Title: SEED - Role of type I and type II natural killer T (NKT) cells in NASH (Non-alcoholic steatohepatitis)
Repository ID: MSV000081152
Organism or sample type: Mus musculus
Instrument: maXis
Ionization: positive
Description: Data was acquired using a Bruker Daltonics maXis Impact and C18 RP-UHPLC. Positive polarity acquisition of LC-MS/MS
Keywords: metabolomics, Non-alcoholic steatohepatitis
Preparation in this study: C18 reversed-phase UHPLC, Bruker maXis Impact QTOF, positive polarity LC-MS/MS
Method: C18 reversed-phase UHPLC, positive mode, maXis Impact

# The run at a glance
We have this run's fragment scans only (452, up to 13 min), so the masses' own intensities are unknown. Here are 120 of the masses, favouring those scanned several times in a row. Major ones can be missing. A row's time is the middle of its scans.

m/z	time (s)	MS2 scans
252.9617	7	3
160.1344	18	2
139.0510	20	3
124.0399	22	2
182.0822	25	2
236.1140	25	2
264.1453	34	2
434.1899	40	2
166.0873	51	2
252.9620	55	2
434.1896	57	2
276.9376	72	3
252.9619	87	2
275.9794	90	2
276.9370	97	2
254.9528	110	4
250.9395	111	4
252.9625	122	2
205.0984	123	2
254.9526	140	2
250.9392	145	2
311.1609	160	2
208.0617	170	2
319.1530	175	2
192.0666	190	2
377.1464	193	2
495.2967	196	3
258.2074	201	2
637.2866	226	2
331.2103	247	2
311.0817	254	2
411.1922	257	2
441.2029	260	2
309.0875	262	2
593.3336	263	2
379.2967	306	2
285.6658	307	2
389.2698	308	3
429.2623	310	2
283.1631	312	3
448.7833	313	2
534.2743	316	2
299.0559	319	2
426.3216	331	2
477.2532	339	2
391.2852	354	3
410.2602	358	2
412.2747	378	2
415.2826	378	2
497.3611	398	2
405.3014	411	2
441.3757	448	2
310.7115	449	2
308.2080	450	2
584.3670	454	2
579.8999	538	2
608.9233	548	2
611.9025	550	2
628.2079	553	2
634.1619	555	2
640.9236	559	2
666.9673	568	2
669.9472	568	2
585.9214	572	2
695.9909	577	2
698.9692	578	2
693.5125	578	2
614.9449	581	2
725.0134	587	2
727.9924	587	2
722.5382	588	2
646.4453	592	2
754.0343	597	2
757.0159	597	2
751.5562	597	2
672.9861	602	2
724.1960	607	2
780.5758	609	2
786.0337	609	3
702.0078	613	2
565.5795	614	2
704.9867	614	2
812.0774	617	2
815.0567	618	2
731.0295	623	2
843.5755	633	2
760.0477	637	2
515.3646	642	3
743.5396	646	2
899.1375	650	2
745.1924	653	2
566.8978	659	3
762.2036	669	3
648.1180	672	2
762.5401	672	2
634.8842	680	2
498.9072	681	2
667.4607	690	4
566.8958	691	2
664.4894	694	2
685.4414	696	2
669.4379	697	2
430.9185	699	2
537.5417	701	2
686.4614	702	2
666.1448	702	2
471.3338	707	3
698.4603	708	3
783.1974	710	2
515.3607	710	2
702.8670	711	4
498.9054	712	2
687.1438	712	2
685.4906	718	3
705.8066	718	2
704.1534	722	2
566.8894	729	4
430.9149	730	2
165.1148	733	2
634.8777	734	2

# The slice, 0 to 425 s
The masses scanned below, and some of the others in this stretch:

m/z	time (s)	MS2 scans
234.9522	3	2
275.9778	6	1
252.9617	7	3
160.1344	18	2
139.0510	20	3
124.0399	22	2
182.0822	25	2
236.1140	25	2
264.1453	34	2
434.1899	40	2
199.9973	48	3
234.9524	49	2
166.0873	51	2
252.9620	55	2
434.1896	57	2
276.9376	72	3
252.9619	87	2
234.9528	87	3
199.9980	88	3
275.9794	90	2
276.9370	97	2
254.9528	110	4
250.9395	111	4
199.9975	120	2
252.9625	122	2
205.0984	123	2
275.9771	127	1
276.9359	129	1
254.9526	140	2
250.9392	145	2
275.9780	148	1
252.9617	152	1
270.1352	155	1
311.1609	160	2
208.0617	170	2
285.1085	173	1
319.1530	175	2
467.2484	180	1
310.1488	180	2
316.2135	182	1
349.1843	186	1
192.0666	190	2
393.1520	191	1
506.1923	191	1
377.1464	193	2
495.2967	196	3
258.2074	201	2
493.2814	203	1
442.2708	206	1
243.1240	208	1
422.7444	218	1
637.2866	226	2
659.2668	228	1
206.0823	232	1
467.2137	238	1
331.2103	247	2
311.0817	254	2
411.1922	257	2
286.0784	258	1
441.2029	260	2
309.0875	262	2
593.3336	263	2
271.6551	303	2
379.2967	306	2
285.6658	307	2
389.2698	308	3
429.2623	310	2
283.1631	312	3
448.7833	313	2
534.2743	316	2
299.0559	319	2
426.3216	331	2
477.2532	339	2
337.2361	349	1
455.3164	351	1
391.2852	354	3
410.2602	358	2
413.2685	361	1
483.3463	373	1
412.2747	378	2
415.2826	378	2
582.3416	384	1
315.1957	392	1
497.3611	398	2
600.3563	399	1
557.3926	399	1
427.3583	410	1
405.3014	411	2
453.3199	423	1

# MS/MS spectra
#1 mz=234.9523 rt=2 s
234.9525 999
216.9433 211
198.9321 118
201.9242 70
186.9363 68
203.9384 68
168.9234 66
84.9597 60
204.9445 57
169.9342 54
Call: Likely inorganic or metal-containing ion. (p = 0.80)

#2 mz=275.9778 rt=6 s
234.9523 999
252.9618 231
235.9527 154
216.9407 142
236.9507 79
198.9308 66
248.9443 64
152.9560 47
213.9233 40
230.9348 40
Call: Likely inorganic or metal-containing ion. (p = 0.80)

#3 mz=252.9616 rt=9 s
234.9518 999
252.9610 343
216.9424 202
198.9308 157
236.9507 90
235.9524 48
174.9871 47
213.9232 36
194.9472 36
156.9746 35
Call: Likely inorganic or metal-containing ion. (p = 0.80)

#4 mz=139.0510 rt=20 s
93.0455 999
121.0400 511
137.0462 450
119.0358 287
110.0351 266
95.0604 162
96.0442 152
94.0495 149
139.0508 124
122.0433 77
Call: Likely Urocanic acid, O=C(O)C=Cc1cnc[nH]1 (C6H6N2O2, [M+H]+). (p = 0.83). Likely class: Azoles.
Fragment ions:
93.0455 C5H5N2+ (CH2O2 lost)
95.0604 C5H7N2+ (CO2 lost)
96.0442 C5H6NO+ (HNCO lost)
121.0400 C6H5N2O+ (H2O lost)
Structure candidates for C6H6N2O2 [M+H]+, most likely first:
0.83 Urocanic acid, O=C(O)C=Cc1cnc[nH]1
0.06 2-(1H-pyrimidin-6-ylidene)acetic acid, O=C(O)C=C1C=CN=CN1
0.11 none of these

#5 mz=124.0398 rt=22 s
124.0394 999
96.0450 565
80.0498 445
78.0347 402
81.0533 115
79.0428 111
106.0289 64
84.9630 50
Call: Likely nicotinic acid, O=C(O)c1cccnc1 (C6H5NO2, [M+H]+). (p = 0.89).
Fragment ions:
78.0347 C5H4N+ (CH2O2 lost)
80.0498 C5H6N+ (CO2 lost)
96.0450 C5H6NO+ (CO lost)
106.0289 C6H4NO+ (H2O lost)
124.0394 precursor
Structure candidates for C6H5NO2 [M+H]+, most likely first:
0.89 nicotinic acid, O=C(O)c1cccnc1
0.11 none of these

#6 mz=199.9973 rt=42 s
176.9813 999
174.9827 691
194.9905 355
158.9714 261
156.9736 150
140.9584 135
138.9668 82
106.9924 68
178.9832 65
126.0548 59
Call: Likely inorganic or metal-containing ion. (p = 0.80)

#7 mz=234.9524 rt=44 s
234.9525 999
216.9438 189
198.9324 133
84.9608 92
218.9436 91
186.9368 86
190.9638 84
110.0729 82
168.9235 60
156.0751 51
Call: Likely inorganic or metal-containing ion. This scan alone may not settle the call. (p = 0.75)

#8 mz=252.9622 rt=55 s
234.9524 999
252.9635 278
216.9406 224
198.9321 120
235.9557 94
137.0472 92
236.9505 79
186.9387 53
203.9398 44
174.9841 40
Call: Likely inorganic or metal-containing ion. (p = 0.80)

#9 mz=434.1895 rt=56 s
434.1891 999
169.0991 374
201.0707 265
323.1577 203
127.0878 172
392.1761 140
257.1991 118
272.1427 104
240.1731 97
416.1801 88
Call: Likely formula C17H31N5O4S2 ([M+H]+, ion C17H32N5O4S2+). (p = 0.84). Likely class: Carboxylic acids and derivatives.
Fragment ions:
127.0878 C6H11N2O+
169.0991 C8H13N2O2+
257.1991 C12H25N4O2+ (C5H7NO2S2 lost)
416.1801 C17H30N5O3S2+ (H2O lost)
434.1891 precursor

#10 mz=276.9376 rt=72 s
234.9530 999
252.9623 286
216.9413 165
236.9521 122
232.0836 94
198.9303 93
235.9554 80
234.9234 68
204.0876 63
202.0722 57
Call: Likely inorganic or metal-containing ion. (p = 0.80)

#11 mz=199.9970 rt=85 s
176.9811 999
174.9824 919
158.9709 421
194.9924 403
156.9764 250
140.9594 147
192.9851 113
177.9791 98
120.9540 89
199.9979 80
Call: Likely inorganic or metal-containing ion. (p = 0.80)

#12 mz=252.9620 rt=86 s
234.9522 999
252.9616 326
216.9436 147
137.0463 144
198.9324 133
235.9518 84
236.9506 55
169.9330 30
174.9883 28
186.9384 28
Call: Likely inorganic or metal-containing ion. (p = 0.80)

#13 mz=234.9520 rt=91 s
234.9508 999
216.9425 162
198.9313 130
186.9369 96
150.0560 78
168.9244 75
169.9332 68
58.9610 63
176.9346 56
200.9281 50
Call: Likely inorganic or metal-containing ion. This scan alone may not settle the call. (p = 0.76)

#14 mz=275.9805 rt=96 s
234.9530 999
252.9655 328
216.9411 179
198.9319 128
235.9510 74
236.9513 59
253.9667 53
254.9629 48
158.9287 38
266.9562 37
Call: Likely inorganic or metal-containing ion. (p = 0.80)

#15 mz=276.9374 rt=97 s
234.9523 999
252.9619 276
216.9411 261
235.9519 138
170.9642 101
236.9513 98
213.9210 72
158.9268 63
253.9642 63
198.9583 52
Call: Likely inorganic or metal-containing ion. (p = 0.80)

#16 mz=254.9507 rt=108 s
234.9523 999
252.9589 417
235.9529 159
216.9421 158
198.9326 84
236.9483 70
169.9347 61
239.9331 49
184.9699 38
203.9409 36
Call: Likely inorganic or metal-containing ion. (p = 0.80)

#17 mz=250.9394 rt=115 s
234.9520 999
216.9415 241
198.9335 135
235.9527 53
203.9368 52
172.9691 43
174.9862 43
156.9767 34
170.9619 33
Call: Likely inorganic or metal-containing ion. (p = 0.80)

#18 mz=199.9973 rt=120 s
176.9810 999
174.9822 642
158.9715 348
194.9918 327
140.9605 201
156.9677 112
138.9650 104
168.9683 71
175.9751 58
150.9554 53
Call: Likely inorganic or metal-containing ion. (p = 0.80)

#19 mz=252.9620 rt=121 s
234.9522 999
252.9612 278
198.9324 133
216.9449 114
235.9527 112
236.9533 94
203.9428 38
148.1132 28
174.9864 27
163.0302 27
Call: Likely inorganic or metal-containing ion. (p = 0.80)

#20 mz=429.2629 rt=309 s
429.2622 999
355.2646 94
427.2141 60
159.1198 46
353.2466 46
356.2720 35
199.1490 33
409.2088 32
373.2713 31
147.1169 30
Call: Likely formula C24H38O5 ([M+Na]+, ion C24H38NaO5+). (p = 0.90). Likely class: Steroids and steroid derivatives.
Fragment ions:
147.1169 C11H15+
199.1490 C15H19+
373.2713 C22H38NaO3+ (C2O2 lost)
429.2622 precursor
Structure candidates for C24H38O5 [M+Na]+, most likely first:
0.06 CC(CCC(=O)O)C1CCC2C3C(=O)C(O)C4CC(O)CCC4(C)C3CCC12C
0.05 CC(CCC(=O)O)C1CCC2C3C(=CC(O)C12C)C1(C)CCC(O)CC1CC3O
0.89 none of these

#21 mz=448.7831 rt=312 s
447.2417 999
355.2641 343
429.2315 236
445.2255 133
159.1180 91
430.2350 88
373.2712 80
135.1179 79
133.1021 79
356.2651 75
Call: Low-mass fragments fit 159.1180 C12H15+, 135.1179 C10H15+, 133.1021 C10H13+.

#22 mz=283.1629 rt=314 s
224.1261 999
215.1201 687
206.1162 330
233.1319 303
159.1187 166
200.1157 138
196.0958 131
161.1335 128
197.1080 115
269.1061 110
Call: Not annotated.

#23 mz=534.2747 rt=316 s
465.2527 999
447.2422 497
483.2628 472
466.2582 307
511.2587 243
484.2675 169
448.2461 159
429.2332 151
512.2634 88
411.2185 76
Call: Ranked ion formulas (unconfirmed): C25H44NO9S+ 0.14.

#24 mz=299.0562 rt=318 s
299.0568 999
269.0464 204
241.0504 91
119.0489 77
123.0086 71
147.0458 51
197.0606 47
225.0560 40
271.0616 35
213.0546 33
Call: [M+H]+ of C16H10O6; best candidate, uncertain: Irilone, O=c1c(-c2ccc(O)cc2)coc2cc3c(c(O)c12)OCO3. (p = 0.64). Likely class: Isoflavonoids.
Fragment ions:
119.0489 C8H7O+ (C8H4O5 lost)
147.0458 C9H7O2+ (C7H4O4 lost)
197.0606 C13H9O2+ (C3H2O4 lost)
213.0546 C13H9O3+ (C3H2O3 lost)
225.0560 C14H9O3+ (C2H2O3 lost)
241.0504 C14H9O4+ (C2H2O2 lost)
269.0464 C15H9O5+ (CH2O lost)
271.0616 C15H11O5+ (CO lost)
299.0568 precursor
Structure candidates for C16H10O6 [M+H]+, most likely first:
0.64 Irilone, O=c1c(-c2ccc(O)cc2)coc2cc3c(c(O)c12)OCO3
0.03 8,9-dihydroxy-7-phenyl-[1,3]dioxolo[4,5-g]chromen-6-one, O=c1oc2cc3c(c(O)c2c(O)c1-c1ccccc1)OCO3
0.33 none of these

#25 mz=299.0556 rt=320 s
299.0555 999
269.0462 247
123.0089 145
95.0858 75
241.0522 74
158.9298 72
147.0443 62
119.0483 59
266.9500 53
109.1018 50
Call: [M+H]+ of C16H10O6; best candidate, uncertain: Irilone, O=c1c(-c2ccc(O)cc2)coc2cc3c(c(O)c12)OCO3. (p = 0.59). Likely class: Isoflavonoids.
Fragment ions:
119.0483 C8H7O+ (C8H4O5 lost)
147.0443 C9H7O2+ (C7H4O4 lost)
241.0522 C14H9O4+ (C2H2O2 lost)
269.0462 C15H9O5+ (CH2O lost)
299.0555 precursor
Structure candidates for C16H10O6 [M+H]+, most likely first:
0.59 Irilone, O=c1c(-c2ccc(O)cc2)coc2cc3c(c(O)c12)OCO3
0.03 8,9-dihydroxy-7-phenyl-[1,3]dioxolo[4,5-g]chromen-6-one, O=c1oc2cc3c(c(O)c2c(O)c1-c1ccccc1)OCO3
0.38 none of these

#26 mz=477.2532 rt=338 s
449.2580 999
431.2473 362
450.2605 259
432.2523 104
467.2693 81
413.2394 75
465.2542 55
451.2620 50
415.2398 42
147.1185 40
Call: Neutral losses: CO to 449.2580, CH2O2 to 431.2473.

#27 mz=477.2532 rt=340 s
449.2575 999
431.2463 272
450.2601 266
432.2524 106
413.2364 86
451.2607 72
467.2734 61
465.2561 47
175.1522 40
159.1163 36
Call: Neutral losses: CO to 449.2575, CH2O2 to 431.2463. Ranked ion formulas (unconfirmed): C25H38N2O5P+ 0.25.

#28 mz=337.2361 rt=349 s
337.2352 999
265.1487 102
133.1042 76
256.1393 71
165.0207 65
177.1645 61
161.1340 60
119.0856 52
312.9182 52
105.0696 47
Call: The ion is C18H34NaO4+. This ion alone may not settle the call.

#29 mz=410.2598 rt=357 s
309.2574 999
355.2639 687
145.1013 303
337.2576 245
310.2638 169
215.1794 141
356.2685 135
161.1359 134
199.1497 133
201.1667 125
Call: Unassigned.

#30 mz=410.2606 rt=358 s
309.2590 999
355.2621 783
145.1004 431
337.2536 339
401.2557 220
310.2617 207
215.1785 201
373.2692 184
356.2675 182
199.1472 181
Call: Unknown.

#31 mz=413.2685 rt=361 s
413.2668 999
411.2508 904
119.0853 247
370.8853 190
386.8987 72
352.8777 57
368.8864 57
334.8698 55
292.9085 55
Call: Tentative composition C24H38NaO4+. This scan alone may not settle the call.

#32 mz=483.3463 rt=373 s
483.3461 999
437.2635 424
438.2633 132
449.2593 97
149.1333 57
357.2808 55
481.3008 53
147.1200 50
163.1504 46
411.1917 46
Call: Low-mass fragments fit 163.1504 C12H19+, 149.1333 C11H17+.

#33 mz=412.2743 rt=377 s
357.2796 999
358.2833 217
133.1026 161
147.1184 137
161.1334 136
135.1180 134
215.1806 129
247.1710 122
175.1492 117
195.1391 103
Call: Low-mass fragments fit 161.1334 C12H17+, 147.1184 C11H15+, 135.1180 C10H15+, 133.1026 C10H13+.

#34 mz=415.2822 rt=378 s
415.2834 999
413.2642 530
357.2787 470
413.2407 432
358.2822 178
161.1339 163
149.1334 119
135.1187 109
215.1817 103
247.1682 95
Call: The ion is C24H40NaO4+. (p = 1.00).
Fragment ions:
135.1187 C10H15+
149.1334 C11H17+
161.1339 C12H17+
215.1817 C16H23+
415.2834 precursor

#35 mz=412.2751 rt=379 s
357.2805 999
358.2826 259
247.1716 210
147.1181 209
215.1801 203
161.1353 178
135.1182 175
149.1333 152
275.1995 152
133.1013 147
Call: Low-mass fragments fit 149.1333 C11H17+, 147.1181 C11H15+, 135.1182 C10H15+.

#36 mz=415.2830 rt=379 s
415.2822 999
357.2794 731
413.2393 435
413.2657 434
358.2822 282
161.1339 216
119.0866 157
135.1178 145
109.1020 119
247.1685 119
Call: Likely formula C24H40O4 ([M+Na]+, ion C24H40NaO4+). (p = 0.76). Likely class: Steroids and steroid derivatives.
Fragment ions:
109.1020 C8H13+
119.0866 C9H11+
135.1178 C10H15+
161.1339 C12H17+
415.2822 precursor
Structure candidates for C24H40O4 [M+Na]+, most likely first:
0.04 CC(CCC(=O)O)C1CCC2C3CCC4CC(O)CCC4(C)C3C(O)CC12C
0.04 11beta,12beta-Dihydroxy-5beta-cholan-24-oic Acid, CC(CCC(=O)O)C1CCC2C3CCC4CCCCC4(C)C3C(O)C(O)C12C
0.03 1beta,3alpha-Dihydroxy-5beta-cholan-24-oic Acid, CC(CCC(=O)O)C1CCC2C3CCC4CC(O)CC(O)C4(C)C3CCC12C
0.03 Deoxycholic acid, CC(CCC(=O)O)C1CCC2C3CCC4CC(O)CCC4(C)C3CC(O)C12C
0.86 none of these

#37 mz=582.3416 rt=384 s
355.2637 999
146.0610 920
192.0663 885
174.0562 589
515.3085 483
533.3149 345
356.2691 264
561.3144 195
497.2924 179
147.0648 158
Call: Likely formula C34H47NO7 ([M+H]+, ion C34H48NO7+). This scan alone may not settle the call. (p = 0.85).
Fragment ions:
146.0610 C9H8NO+
174.0562 C10H8NO2+
192.0663 C10H10NO3+
355.2637 C24H35O2+
497.2924 C30H41O6+ (C4H7NO lost)
Structure candidates for C34H47NO7 [M+H]+, most likely first:
0.18 CC(CCC(=O)O)C1CCC2C3C(O)CC4CC(OC(=O)CC5C(=O)Nc6ccccc65)CCC4(C)C3CC(O)C12C (in silico)
0.82 none of these

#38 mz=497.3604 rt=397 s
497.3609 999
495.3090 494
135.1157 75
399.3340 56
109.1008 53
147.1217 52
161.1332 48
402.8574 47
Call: Tentative composition C32H49O4+. This scan alone may not settle the call.

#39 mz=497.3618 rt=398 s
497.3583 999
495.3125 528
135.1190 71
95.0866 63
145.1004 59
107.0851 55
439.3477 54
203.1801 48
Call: Low-mass fragments fit 135.1190 C10H15+, 95.0866 C7H11+.

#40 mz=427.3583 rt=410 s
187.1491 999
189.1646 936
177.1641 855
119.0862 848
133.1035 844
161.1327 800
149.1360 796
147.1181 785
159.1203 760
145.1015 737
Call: Tentative composition C29H47O2+. (p = 0.87).
Fragment ions:
119.0862 C9H11+
145.1015 C11H13+
147.1181 C11H15+
161.1327 C12H17+
177.1641 C13H21+
187.1491 C14H19+
189.1646 C14H21+

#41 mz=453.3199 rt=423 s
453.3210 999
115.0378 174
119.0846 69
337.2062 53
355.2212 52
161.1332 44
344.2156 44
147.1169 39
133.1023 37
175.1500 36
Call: Tentative composition C26H45O6+. This scan alone may not settle the call.

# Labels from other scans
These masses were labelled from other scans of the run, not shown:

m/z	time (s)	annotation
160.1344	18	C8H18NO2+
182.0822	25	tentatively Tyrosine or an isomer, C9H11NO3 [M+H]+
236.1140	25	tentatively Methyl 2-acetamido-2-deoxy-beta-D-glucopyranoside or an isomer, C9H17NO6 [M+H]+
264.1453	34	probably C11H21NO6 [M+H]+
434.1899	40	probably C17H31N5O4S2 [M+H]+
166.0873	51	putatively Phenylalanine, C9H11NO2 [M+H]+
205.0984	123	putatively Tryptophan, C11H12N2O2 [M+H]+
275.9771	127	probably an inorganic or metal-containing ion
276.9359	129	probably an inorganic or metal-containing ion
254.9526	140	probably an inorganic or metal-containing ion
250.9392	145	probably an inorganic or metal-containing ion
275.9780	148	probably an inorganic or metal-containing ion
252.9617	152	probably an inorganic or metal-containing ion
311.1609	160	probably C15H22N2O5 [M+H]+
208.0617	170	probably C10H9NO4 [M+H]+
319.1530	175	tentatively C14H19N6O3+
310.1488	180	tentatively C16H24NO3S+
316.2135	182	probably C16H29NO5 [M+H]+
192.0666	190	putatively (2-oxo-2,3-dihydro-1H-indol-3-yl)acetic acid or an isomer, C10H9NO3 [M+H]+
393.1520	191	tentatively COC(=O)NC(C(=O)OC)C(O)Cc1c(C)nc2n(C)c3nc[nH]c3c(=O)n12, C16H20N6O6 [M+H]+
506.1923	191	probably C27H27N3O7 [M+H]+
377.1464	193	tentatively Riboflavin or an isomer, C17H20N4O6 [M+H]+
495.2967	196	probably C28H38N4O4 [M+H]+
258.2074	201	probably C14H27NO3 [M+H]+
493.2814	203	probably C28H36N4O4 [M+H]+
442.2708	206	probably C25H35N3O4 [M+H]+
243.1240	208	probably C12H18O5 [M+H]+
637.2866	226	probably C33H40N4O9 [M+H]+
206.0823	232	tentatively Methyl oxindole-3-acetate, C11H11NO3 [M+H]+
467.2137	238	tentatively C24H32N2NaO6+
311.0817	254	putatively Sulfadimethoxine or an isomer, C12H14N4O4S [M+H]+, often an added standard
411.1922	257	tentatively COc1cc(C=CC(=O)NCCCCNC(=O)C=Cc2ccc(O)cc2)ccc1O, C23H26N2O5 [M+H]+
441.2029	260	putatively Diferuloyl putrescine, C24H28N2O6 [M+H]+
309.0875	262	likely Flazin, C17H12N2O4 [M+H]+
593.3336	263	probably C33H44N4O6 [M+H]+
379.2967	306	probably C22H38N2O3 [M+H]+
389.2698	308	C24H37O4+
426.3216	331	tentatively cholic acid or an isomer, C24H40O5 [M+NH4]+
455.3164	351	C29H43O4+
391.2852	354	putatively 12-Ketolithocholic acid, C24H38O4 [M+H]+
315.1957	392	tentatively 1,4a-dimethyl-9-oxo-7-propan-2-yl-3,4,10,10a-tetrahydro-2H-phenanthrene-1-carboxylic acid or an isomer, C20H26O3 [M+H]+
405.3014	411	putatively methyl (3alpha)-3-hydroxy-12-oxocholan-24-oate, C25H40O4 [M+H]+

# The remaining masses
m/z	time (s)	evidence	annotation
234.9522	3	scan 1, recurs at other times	probably an inorganic or metal-containing ion (perhaps background, or a peak's tail)
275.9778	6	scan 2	probably an inorganic or metal-containing ion
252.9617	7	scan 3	probably an inorganic or metal-containing ion
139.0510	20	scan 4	likely Urocanic acid, C6H6N2O2 [M+H]+
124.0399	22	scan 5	likely nicotinic acid, C6H5NO2 [M+H]+
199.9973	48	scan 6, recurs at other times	probably an inorganic or metal-containing ion (perhaps background, or a peak's tail)
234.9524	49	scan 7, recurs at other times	probably an inorganic or metal-containing ion (perhaps background, or a peak's tail)
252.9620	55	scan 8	probably an inorganic or metal-containing ion
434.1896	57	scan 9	probably C17H31N5O4S2 [M+H]+
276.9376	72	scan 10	probably an inorganic or metal-containing ion
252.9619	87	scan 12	probably an inorganic or metal-containing ion
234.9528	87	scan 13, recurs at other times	probably an inorganic or metal-containing ion (perhaps background, or a peak's tail)
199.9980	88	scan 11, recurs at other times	probably an inorganic or metal-containing ion (perhaps background, or a peak's tail)
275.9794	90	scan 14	probably an inorganic or metal-containing ion
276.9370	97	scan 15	probably an inorganic or metal-containing ion
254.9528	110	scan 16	probably an inorganic or metal-containing ion
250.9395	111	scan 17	probably an inorganic or metal-containing ion
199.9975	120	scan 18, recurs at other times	probably an inorganic or metal-containing ion (perhaps background, or a peak's tail)
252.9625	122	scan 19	probably an inorganic or metal-containing ion
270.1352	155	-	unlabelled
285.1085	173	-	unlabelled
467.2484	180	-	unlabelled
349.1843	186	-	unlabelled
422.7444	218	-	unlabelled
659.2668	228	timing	probably [M+Na]+ of the molecule that gives 637.2866 (C33H40N4O9)
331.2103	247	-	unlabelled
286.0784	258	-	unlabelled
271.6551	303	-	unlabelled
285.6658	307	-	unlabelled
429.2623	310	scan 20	probably C24H38O5 [M+Na]+
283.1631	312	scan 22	unlabelled
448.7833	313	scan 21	unlabelled
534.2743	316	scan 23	unlabelled
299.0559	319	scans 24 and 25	tentatively Irilone, C16H10O6 [M+H]+
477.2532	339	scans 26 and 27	unlabelled
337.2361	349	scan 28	probably C18H34NaO4+
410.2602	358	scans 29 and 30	unlabelled
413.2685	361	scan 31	tentatively C24H38NaO4+
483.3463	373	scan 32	unlabelled
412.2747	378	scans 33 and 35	unlabelled
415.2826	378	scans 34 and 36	probably C24H40O4 [M+Na]+
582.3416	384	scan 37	probably C34H47NO7 [M+H]+
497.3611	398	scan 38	tentatively C32H49O4+
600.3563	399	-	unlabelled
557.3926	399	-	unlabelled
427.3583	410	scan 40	tentatively C29H47O2+
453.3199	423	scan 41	tentatively C26H45O6+

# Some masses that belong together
- At 226 s, 2 masses probably come from one molecule, C33H40N4O9: 637.2866 [M+H]+ and 659.2668 [M+Na]+.